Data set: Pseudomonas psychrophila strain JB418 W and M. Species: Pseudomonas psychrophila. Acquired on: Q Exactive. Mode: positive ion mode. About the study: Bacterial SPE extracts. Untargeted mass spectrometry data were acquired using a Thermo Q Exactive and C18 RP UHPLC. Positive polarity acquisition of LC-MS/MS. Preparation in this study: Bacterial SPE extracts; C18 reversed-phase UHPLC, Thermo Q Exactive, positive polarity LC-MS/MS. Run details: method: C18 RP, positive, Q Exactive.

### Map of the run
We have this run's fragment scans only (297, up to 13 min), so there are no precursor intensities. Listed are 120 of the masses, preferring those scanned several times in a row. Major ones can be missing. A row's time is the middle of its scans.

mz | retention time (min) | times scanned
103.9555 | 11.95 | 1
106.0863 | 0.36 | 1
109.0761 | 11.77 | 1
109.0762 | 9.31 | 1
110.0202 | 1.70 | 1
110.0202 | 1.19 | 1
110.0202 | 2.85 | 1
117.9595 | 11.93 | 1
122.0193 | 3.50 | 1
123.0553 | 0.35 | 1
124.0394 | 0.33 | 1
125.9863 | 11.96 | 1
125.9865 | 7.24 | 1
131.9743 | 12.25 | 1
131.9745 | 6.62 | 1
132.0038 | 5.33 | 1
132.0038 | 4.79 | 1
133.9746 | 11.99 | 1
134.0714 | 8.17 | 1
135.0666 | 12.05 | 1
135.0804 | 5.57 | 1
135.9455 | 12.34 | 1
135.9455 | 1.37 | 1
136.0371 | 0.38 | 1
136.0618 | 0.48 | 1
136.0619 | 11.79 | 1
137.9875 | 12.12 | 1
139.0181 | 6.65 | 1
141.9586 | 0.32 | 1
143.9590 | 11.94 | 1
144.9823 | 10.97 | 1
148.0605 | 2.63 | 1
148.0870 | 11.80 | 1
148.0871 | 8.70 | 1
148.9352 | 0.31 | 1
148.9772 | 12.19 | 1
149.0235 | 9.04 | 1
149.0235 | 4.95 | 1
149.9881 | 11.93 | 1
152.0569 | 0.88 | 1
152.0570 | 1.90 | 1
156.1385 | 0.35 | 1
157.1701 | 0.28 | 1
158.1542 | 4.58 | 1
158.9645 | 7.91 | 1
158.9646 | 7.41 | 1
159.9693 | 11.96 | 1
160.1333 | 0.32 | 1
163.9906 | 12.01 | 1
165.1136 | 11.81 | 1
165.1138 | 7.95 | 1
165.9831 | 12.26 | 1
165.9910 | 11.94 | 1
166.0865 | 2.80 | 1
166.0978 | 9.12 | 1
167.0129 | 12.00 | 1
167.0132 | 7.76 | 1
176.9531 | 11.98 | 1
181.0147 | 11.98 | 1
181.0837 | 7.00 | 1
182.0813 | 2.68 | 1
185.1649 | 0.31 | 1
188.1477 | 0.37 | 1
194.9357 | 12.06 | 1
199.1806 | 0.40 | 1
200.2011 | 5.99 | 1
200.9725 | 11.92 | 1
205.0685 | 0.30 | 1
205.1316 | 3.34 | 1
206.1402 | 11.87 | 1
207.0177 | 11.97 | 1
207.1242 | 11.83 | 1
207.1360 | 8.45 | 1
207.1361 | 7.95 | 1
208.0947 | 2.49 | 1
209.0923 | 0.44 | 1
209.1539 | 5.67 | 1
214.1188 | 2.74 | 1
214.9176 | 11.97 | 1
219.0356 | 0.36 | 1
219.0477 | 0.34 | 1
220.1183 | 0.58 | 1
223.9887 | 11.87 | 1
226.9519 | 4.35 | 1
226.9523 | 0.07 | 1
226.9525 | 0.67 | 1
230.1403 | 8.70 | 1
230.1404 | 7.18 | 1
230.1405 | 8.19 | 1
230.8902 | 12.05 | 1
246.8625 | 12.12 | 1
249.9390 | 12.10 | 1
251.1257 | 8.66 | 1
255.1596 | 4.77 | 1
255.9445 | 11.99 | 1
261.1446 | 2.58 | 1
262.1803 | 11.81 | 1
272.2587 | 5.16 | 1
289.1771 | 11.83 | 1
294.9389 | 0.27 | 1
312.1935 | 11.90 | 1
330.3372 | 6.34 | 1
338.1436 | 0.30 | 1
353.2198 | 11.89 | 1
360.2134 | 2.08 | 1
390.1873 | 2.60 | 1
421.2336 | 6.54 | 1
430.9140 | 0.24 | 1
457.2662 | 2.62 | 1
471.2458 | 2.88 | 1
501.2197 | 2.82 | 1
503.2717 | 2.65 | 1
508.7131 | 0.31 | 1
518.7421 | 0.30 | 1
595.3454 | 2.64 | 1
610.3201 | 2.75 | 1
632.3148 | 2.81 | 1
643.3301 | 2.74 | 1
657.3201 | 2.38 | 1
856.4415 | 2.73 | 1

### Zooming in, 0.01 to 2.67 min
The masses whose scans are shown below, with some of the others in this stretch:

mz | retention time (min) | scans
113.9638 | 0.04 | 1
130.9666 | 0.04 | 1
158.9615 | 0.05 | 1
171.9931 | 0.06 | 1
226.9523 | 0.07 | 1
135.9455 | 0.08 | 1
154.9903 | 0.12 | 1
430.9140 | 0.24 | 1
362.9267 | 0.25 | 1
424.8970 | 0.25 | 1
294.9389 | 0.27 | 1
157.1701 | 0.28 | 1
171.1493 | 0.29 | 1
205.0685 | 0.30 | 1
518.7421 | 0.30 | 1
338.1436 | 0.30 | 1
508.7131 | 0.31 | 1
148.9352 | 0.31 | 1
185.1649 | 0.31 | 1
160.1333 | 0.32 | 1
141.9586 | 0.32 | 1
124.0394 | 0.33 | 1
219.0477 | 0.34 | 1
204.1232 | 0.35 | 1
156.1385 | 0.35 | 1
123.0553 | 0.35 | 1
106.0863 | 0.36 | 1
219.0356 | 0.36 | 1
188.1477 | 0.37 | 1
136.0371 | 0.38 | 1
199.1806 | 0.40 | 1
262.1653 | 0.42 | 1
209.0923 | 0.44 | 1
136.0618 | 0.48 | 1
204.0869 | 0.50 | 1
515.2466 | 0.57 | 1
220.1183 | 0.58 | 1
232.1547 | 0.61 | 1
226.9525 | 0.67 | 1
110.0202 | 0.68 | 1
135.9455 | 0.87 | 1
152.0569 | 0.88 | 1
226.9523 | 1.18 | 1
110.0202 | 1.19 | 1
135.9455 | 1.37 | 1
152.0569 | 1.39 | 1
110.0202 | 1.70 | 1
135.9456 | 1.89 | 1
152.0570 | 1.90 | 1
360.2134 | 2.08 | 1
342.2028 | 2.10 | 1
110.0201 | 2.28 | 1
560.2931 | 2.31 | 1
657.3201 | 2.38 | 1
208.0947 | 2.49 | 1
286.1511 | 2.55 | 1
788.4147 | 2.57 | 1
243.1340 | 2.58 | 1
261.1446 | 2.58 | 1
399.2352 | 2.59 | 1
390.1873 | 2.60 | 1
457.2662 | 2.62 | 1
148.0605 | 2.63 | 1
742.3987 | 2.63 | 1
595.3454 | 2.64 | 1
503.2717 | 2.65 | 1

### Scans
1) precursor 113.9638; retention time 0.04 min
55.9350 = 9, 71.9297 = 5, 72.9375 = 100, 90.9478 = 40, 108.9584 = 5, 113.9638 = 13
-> Reads as inorganic or metal-containing ion. Estimated probability 0.80.

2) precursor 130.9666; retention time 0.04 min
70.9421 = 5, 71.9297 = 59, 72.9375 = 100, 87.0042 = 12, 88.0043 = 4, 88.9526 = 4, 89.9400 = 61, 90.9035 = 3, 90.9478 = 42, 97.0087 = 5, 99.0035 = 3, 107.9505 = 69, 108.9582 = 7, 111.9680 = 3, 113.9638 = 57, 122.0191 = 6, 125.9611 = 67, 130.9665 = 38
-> Reads as inorganic or metal-containing ion. Estimated probability 0.80.

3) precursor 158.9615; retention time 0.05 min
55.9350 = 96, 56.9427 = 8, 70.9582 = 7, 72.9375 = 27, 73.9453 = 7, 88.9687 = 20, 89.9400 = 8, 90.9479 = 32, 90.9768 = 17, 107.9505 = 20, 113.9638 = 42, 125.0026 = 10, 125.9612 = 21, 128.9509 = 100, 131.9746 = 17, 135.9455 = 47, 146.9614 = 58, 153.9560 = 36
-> Reads as salt cluster ion. Estimated probability 0.80.

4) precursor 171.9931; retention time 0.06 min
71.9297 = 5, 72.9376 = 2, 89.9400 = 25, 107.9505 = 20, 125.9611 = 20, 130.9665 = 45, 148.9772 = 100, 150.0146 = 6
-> Reads as inorganic or metal-containing ion. Estimated probability 0.80.

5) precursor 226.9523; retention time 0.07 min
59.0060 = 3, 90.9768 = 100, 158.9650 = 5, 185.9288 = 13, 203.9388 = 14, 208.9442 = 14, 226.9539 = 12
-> Reads as salt cluster ion. Estimated probability 0.80.

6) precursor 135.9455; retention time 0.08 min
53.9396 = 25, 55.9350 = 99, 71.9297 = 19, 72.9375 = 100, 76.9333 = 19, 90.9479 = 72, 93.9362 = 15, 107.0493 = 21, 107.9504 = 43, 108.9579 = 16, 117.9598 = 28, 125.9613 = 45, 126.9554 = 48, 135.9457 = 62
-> Reads as inorganic or metal-containing ion. Estimated probability 0.80.

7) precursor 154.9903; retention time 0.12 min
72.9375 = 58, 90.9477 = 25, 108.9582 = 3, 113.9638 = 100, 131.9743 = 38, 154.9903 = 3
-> Reads as inorganic or metal-containing ion. Estimated probability 0.80.

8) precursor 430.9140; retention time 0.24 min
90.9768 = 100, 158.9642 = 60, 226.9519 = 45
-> Reads as salt cluster ion. Estimated probability 0.84.

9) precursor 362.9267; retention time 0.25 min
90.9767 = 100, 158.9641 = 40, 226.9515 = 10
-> Reads as salt cluster ion. Estimated probability 0.94.

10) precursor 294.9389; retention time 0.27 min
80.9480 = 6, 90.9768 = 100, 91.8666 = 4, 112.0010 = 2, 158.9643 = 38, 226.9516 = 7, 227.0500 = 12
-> Reads as salt cluster ion. Estimated probability 0.80.

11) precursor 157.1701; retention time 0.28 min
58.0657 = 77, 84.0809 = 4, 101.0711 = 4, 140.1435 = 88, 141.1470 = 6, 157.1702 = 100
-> [M+H]+ of C9H20N2; best candidate, uncertain: 4-Amino-2,2,6,6-tetramethylpyridine, CC1(C)CC(N)CC(C)(C)N1. Estimated probability 0.65. Class: Piperidines.
Peaks: 58.0657 = C3H8N+; 84.0809 = C5H10N+; 140.1435 = C9H18N+; 157.1702 = C9H21N2+ precursor
Candidates for C9H20N2 [M+H]+, with the chance of each: 0.65 4-Amino-2,2,6,6-tetramethylpyridine, CC1(C)CC(N)CC(C)(C)N1; 0.35 not listed

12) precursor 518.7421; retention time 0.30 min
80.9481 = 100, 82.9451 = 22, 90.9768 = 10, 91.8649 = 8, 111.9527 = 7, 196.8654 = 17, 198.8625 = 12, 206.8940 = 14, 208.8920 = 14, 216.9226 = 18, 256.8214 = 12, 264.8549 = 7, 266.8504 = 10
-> Reads as inorganic or metal-containing ion. Estimated probability 0.80.

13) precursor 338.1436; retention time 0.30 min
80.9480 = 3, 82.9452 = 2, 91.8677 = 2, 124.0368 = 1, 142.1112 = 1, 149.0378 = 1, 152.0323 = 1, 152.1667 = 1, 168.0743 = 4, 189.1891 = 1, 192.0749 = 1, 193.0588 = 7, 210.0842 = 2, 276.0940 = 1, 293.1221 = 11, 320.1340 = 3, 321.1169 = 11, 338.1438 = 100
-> [M+Na]+ of C12H21N5O5; probably N2-Acetyl-glutaminyl-glutamamide, CC(=O)NC(CCC(N)=O)C(=O)NC(CCC(N)=O)C(N)=O or a near isomer. Estimated probability 0.75. Class: Carboxylic acids and derivatives.
Peaks: 124.0368 = C4H7NNaO2+; 152.0323 = C5H7NNaO3+; 168.0743 = C5H11N3NaO2+; 192.0749 = C7H11N3NaO2+; 193.0588 = C7H10N2NaO3+; 293.1221 = C11H18N4NaO4+; 320.1340 = C12H19N5NaO4+; 321.1169 = C12H18N4NaO5+; 338.1438 = C12H21N5NaO5+ precursor

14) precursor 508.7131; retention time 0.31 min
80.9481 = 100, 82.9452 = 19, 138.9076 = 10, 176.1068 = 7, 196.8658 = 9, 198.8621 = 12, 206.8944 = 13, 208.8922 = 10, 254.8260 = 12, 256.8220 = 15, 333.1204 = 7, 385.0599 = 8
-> Reads as inorganic or metal-containing ion. Estimated probability 0.80.

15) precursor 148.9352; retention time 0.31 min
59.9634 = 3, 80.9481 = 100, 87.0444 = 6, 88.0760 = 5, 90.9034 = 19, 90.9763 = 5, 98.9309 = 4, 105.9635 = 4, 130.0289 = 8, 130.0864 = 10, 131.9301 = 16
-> Unknown.

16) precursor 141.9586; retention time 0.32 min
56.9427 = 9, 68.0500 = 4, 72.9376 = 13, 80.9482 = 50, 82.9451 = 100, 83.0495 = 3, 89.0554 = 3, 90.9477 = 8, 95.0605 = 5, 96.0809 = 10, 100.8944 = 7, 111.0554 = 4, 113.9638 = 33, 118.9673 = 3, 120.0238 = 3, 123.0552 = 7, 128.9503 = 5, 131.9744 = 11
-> Reads as inorganic or metal-containing ion. Estimated probability 0.80.

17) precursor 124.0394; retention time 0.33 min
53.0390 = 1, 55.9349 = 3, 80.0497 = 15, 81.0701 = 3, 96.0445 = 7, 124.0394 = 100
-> [M+H]+ of C6H5NO2, probably nicotinic acid, O=C(O)c1cccnc1. Estimated probability 0.75. Class: Pyridines and derivatives.
Peaks: 53.0390 = C4H5+; 80.0497 = C5H6N+; 96.0445 = C5H6NO+; 124.0394 = C6H6NO2+ precursor
Candidates for C6H5NO2 [M+H]+, with the chance of each: 0.75 nicotinic acid, O=C(O)c1cccnc1; 0.09 Isonicotinic acid, O=C(O)c1ccncc1; 0.05 1,4-dihydrofuro[3,4-b]pyrrol-6-one, O=C1OCc2cc[nH]c21; 0.11 not listed

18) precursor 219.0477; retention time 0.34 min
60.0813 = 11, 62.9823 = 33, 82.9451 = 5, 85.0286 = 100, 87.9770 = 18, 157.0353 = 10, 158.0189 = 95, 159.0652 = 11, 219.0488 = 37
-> Ion formula probably C6H12NaO7+. This scan alone may not settle the call. Estimated probability 0.73.
Peaks: 85.0286 = C4H5O2+; 219.0488 = C6H12NaO7+ precursor
Candidates for C6H12O7 [M+Na]+, with the chance of each: 0.11 Gluconic acid, O=C(O)C(O)C(O)C(O)C(O)CO; 0.89 not listed

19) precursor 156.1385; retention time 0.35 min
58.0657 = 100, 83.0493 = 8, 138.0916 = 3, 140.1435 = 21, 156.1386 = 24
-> [M+H]+ of C9H17NO, probably Triacetonamine, CC1(C)CC(=O)CC(C)(C)N1. Estimated probability 0.84. Class: Piperidines.
Peaks: 58.0657 = C3H8N+; 83.0493 = C5H7O+; 156.1386 = C9H18NO+ precursor
Candidates for C9H17NO [M+H]+, with the chance of each: 0.84 Triacetonamine, CC1(C)CC(=O)CC(C)(C)N1; 0.16 not listed

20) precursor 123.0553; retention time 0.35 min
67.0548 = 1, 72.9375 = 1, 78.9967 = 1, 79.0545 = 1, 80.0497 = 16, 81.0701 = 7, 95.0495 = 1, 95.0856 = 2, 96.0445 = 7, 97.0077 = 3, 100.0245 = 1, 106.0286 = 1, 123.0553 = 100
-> [M+H]+ of C6H6N2O, probably Nicotinamide, NC(=O)c1cccnc1. Estimated probability 0.78. Class: Pyridines and derivatives.
Peaks: 67.0548 = C5H7+; 80.0497 = C5H6N+; 96.0445 = C5H6NO+; 106.0286 = C6H4NO+; 123.0553 = C6H7N2O+ precursor
Candidates for C6H6N2O [M+H]+, with the chance of each: 0.78 Nicotinamide, NC(=O)c1cccnc1; 0.22 not listed

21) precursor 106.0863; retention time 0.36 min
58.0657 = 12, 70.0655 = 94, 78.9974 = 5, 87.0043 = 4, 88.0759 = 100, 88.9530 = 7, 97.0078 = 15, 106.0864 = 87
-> [M+H]+ of C4H11NO2, probably Diethanolamine, OCCNCCO. Estimated probability 0.80. Class: Organonitrogen compounds.
Peaks: 58.0657 = C3H8N+; 70.0655 = C4H8N+; 88.0759 = C4H10NO+; 106.0864 = C4H12NO2+ precursor
Candidates for C4H11NO2 [M+H]+, with the chance of each: 0.80 Diethanolamine, OCCNCCO; 0.20 not listed

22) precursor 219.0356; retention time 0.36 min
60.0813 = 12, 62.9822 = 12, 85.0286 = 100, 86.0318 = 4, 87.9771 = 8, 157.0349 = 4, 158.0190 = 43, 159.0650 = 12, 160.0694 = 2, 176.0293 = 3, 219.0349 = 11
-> No confident match or formula.

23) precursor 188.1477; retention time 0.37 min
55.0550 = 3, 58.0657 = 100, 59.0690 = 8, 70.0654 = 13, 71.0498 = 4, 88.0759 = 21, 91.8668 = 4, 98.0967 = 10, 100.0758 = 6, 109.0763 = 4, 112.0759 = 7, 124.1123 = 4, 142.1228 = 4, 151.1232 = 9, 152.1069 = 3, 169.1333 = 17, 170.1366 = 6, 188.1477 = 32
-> The ion is C9H19N2O2+. The selected precursor is its M+1 isotope peak. Estimated probability 0.97.

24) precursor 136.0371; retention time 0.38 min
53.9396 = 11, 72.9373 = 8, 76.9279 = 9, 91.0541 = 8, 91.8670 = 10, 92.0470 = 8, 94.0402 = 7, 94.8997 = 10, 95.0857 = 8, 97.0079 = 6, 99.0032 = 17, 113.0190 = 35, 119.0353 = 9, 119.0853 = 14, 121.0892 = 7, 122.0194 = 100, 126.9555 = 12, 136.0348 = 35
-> The ion is C5H7NNaO2+. This ion alone may not settle the call.

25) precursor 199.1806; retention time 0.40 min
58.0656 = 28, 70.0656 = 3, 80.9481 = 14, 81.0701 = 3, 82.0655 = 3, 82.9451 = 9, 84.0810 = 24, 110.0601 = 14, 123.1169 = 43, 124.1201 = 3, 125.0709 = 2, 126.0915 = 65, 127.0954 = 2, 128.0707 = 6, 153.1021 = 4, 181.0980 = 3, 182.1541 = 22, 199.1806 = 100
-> [M+H]+ of C11H22N2O, probably N-(2,2,6,6-tetramethylpiperidin-4-yl)acetamide, CC(=O)NC1CC(C)(C)NC(C)(C)C1. Estimated probability 0.73. Class: Piperidines.
Peaks: 58.0656 = C3H8N+; 70.0656 = C4H8N+; 81.0701 = C6H9+; 82.0655 = C5H8N+; 84.0810 = C5H10N+ tetrahydropyridinium (piperidine type); 123.1169 = C9H15+; 126.0915 = C7H12NO+; 182.1541 = C11H20NO+; 199.1806 = C11H23N2O+ precursor
Candidates for C11H22N2O [M+H]+, with the chance of each: 0.73 N-(2,2,6,6-tetramethylpiperidin-4-yl)acetamide, CC(=O)NC1CC(C)(C)NC(C)(C)C1; 0.27 not listed

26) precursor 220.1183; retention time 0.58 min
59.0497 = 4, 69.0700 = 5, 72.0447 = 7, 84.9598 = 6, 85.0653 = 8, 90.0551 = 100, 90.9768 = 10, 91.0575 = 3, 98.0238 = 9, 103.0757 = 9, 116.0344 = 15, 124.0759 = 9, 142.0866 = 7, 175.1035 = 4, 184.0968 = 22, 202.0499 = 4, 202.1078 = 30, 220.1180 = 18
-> [M+H]+, C9H17NO5, CC(C)(CO)C(O)C(=O)NCCC(=O)O, pantothenic acid [level 2] Regioisomers cannot be ruled out by MS2. Compound class: Organooxygen compounds.
Peaks: 59.0497 = C3H7O+; 69.0700 = C5H9+; 72.0447 = C3H6NO+; 85.0653 = C5H9O+; 90.0551 = C3H8NO2+; 98.0238 = C4H4NO2+; 103.0757 = C5H11O2+; 116.0344 = C4H6NO3+; 124.0759 = C7H10NO+; 142.0866 = C7H12NO2+; 184.0968 = C9H14NO3+; 202.1078 = C9H16NO4+; 220.1180 = C9H18NO5+ precursor

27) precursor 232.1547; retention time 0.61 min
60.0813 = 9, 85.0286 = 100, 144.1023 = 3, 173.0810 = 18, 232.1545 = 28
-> CAR 4:0, C11H22NO4, [M]+ (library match). Compound class: acylcarnitine.
Peaks: 60.0813 = C3H10N+; 85.0286 = C4H5O2+; 144.1023 = C7H14NO2+; 173.0810 = C8H13O4+; 232.1545 = C11H22NO4+ precursor

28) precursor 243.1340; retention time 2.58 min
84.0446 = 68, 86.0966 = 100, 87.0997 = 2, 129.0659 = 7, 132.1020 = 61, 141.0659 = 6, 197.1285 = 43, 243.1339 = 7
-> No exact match. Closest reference: Pyroglutamylvaline, CC(C)C(NC(=O)C1CCC(=O)N1)C(=O)O ([M+H]+ 229.1183), shifted by +14.0157 (+CH2). 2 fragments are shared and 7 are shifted. So [M+H]+ of C11H18N2O4. Probably one more CH2 (methylated form or homolog); the site is not known. The link is tentative.
Peaks: 84.0446 = C4H6NO+; 86.0966 = C5H12N+; 129.0659 = C5H9N2O2+; 132.1020 = C6H14NO2+; 197.1285 = C10H17N2O2+; 243.1339 = C11H19N2O4+ precursor

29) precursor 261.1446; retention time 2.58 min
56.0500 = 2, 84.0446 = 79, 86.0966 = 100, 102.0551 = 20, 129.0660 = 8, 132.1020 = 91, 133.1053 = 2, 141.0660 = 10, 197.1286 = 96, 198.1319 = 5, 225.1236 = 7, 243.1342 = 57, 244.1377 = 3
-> C11H21N2O5+; most likely C11H20N2O5 as [M+H]+. No structure assigned. Estimated probability 0.99. Class: Carboxylic acids and derivatives.
Peaks: 84.0446 = C4H6NO+; 86.0966 = C5H12N+; 102.0551 = C4H8NO2+; 129.0660 = C5H9N2O2+; 132.1020 = C6H14NO2+; 141.0660 = C6H9N2O2+; 197.1286 = C10H17N2O2+; 225.1236 = C11H17N2O3+; 243.1342 = C11H19N2O4+
Candidates for C11H20N2O5 [M+H]+, with the chance of each: 0.43 glutamylisoleucine, CCC(C)C(NC(=O)C(N)CCC(=O)O)C(=O)O; 0.03 Glu-Leu, CC(C)CC(NC(=O)C(N)CCC(=O)O)C(=O)O; 0.03 gamma-Glu-Ile, CCC(C)C(NC(=O)CCC(N)C(=O)O)C(=O)O; 0.51 not listed

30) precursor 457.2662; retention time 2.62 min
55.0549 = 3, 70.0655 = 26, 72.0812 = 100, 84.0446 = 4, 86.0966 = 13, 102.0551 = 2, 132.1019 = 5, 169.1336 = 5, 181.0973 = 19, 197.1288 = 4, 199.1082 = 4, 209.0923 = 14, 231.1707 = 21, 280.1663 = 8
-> C21H37N4O7+; most likely C21H36N4O7 as [M+H]+. No structure assigned. Estimated probability 1.00. Class: Polypeptides.
Peaks: 70.0655 = C4H8N+; 72.0812 = C4H10N+; 86.0966 = C5H12N+; 132.1019 = C6H14NO2+; 169.1336 = C9H17N2O+; 181.0973 = C9H13N2O2+; 197.1288 = C10H17N2O2+; 199.1082 = C9H15N2O3+; 209.0923 = C10H13N2O3+; 231.1707 = C11H23N2O3+; 280.1663 = C14H22N3O3+
Candidates for C21H36N4O7 [M+H]+, with the chance of each: 0.13 CC(C)CC(NC(=O)C(NC(=O)C1CCCN1C(=O)C(N)CCC(=O)O)C(C)C)C(=O)O (in silico); 0.06 CCC(C)C(NC(=O)C(NC(=O)C1CCCN1C(=O)C(N)CCC(=O)O)C(C)C)C(=O)O (in silico); 0.81 not listed

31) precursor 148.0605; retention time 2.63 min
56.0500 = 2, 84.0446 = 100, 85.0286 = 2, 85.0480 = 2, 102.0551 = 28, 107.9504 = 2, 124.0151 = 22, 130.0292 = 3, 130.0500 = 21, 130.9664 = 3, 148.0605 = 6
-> C5H9NO4, seen as [M+H]+. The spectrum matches glutamic acid, NC(CCC(=O)O)C(=O)O (MSI level 2). Class: Organic acids and derivatives / Carboxylic acids and derivatives.
Peaks: 56.0500 = C3H6N+; 84.0446 = C4H6NO+; 85.0286 = C4H5O2+; 102.0551 = C4H8NO2+; 130.0500 = C5H8NO3+; 148.0605 = C5H10NO4+ precursor

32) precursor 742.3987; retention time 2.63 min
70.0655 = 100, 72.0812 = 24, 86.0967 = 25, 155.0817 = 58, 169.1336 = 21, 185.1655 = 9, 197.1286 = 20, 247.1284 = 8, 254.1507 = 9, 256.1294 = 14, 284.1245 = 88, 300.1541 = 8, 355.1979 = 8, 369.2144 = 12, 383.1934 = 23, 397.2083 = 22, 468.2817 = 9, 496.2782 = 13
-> C33H56N7O12+; most likely C33H55N7O12 as [M+H]+. No structure assigned. Estimated probability 0.97.
Peaks: 70.0655 = C4H8N+; 72.0812 = C4H10N+; 86.0967 = C5H12N+; 155.0817 = C7H11N2O2+; 169.1336 = C9H17N2O+; 185.1655 = C10H21N2O+; 197.1286 = C10H17N2O2+; 247.1284 = C10H19N2O5+; 254.1507 = C12H20N3O3+; 256.1294 = C11H18N3O4+; 284.1245 = C12H18N3O5+; 369.2144 = C17H29N4O5+; 383.1934 = C17H27N4O6+; 496.2782 = C23H38N5O7+
Candidates for C33H55N7O12 [M+H]+, with the chance of each: 0.43 CCC(C)C(NC(=O)C(CCC(=O)O)NC(=O)CNC(=O)C1CCCN1C(=O)C(N)C(C)C)C(=O)NC(C(=O)NC(CCC(=O)O)C(=O)O)C(C)C; 0.03 CC(C)CC(NC(=O)C(CCC(=O)O)NC(=O)CNC(=O)C1CCCN1C(=O)C(N)C(C)C)C(=O)NC(C(=O)NC(CCC(=O)O)C(=O)O)C(C)C (in silico); 0.54 not listed

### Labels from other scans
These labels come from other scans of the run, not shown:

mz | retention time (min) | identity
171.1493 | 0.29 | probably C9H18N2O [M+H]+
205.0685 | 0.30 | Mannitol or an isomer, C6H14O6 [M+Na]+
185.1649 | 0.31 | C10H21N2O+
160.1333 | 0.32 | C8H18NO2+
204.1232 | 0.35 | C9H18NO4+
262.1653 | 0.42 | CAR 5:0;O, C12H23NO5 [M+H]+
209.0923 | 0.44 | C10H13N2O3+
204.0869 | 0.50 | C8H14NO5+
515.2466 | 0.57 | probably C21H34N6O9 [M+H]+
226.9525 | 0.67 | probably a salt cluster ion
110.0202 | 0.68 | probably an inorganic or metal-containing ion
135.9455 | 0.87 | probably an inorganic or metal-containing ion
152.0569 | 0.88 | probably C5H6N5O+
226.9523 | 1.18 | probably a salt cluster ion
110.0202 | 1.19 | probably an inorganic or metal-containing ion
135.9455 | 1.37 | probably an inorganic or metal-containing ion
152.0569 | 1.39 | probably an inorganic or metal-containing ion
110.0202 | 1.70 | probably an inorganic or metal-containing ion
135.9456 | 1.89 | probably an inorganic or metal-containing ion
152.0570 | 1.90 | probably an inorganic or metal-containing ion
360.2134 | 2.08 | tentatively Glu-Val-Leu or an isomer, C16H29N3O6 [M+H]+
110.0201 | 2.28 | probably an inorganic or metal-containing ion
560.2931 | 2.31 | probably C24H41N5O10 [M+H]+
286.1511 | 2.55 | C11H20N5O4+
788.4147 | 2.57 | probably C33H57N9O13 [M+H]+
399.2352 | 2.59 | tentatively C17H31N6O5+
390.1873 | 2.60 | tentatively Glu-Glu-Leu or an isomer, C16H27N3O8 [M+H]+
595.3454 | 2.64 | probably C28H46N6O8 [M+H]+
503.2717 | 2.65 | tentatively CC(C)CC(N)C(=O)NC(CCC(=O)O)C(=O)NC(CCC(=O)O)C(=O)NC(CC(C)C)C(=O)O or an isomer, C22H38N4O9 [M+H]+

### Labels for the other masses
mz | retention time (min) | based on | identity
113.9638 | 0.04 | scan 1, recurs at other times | probably an inorganic or metal-containing ion (perhaps background, or a peak's tail)
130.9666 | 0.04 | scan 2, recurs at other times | probably an inorganic or metal-containing ion (perhaps background, or a peak's tail)
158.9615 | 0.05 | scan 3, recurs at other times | probably a salt cluster ion (perhaps background, or a peak's tail)
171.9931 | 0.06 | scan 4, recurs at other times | probably an inorganic or metal-containing ion (perhaps background, or a peak's tail)
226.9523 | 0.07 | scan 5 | probably a salt cluster ion
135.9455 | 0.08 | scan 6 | probably an inorganic or metal-containing ion
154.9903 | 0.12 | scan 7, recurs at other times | probably an inorganic or metal-containing ion (perhaps background, or a peak's tail)
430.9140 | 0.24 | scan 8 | probably a salt cluster ion
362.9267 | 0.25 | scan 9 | probably a salt cluster ion
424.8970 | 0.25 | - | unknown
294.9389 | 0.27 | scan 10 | probably a salt cluster ion
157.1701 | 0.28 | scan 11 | tentatively 4-Amino-2,2,6,6-tetramethylpyridine, C9H20N2 [M+H]+, usually a lab contaminant
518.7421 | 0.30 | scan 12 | probably an inorganic or metal-containing ion
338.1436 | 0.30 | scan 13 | likely N2-Acetyl-glutaminyl-glutamamide or an isomer, C12H21N5O5 [M+Na]+
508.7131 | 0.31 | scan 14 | probably an inorganic or metal-containing ion
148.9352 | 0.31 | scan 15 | unknown
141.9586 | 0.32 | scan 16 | probably an inorganic or metal-containing ion
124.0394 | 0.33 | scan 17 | likely nicotinic acid, C6H5NO2 [M+H]+
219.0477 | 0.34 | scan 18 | tentatively C6H12NaO7+
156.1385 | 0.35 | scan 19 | likely Triacetonamine, C9H17NO [M+H]+, usually a lab contaminant
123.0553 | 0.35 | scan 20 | likely Nicotinamide, C6H6N2O [M+H]+
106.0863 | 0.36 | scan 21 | likely Diethanolamine, C4H11NO2 [M+H]+, usually a lab contaminant
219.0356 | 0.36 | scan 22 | unknown
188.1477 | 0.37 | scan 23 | perhaps an isotope peak of C9H19N2O2+
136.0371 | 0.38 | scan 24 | probably C5H7NNaO2+
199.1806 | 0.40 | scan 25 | likely N-(2,2,6,6-tetramethylpiperidin-4-yl)acetamide, C11H22N2O [M+H]+, usually a lab contaminant
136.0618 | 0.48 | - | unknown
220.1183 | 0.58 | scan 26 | putatively pantothenic acid, C9H17NO5 [M+H]+
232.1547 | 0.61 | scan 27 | putatively CAR 4:0, C11H22NO4 [M]+
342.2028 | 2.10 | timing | probably [M+H-H2O]+ of the molecule that gives 360.2134 (tentatively Glu-Val-Leu or an isomer)
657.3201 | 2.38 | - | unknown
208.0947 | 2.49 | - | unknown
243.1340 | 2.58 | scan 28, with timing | probably [M+H-H2O]+ of the molecule that gives 261.1446 (C11H20N2O5)
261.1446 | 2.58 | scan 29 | probably C11H20N2O5 [M+H]+
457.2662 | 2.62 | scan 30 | probably C21H36N4O7 [M+H]+
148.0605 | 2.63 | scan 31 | putatively glutamic acid, C5H9NO4 [M+H]+
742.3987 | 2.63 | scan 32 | probably C33H55N7O12 [M+H]+

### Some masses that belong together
- At 2.08 min, 2 masses probably come from one molecule, tentatively Glu-Val-Leu or an isomer (C16H29N3O6): 360.2134 [M+H]+ and 342.2028 [M+H-H2O]+.
- At 2.58 min, 2 masses probably come from one molecule, C11H20N2O5: 261.1446 [M+H]+ and 243.1340 [M+H-H2O]+.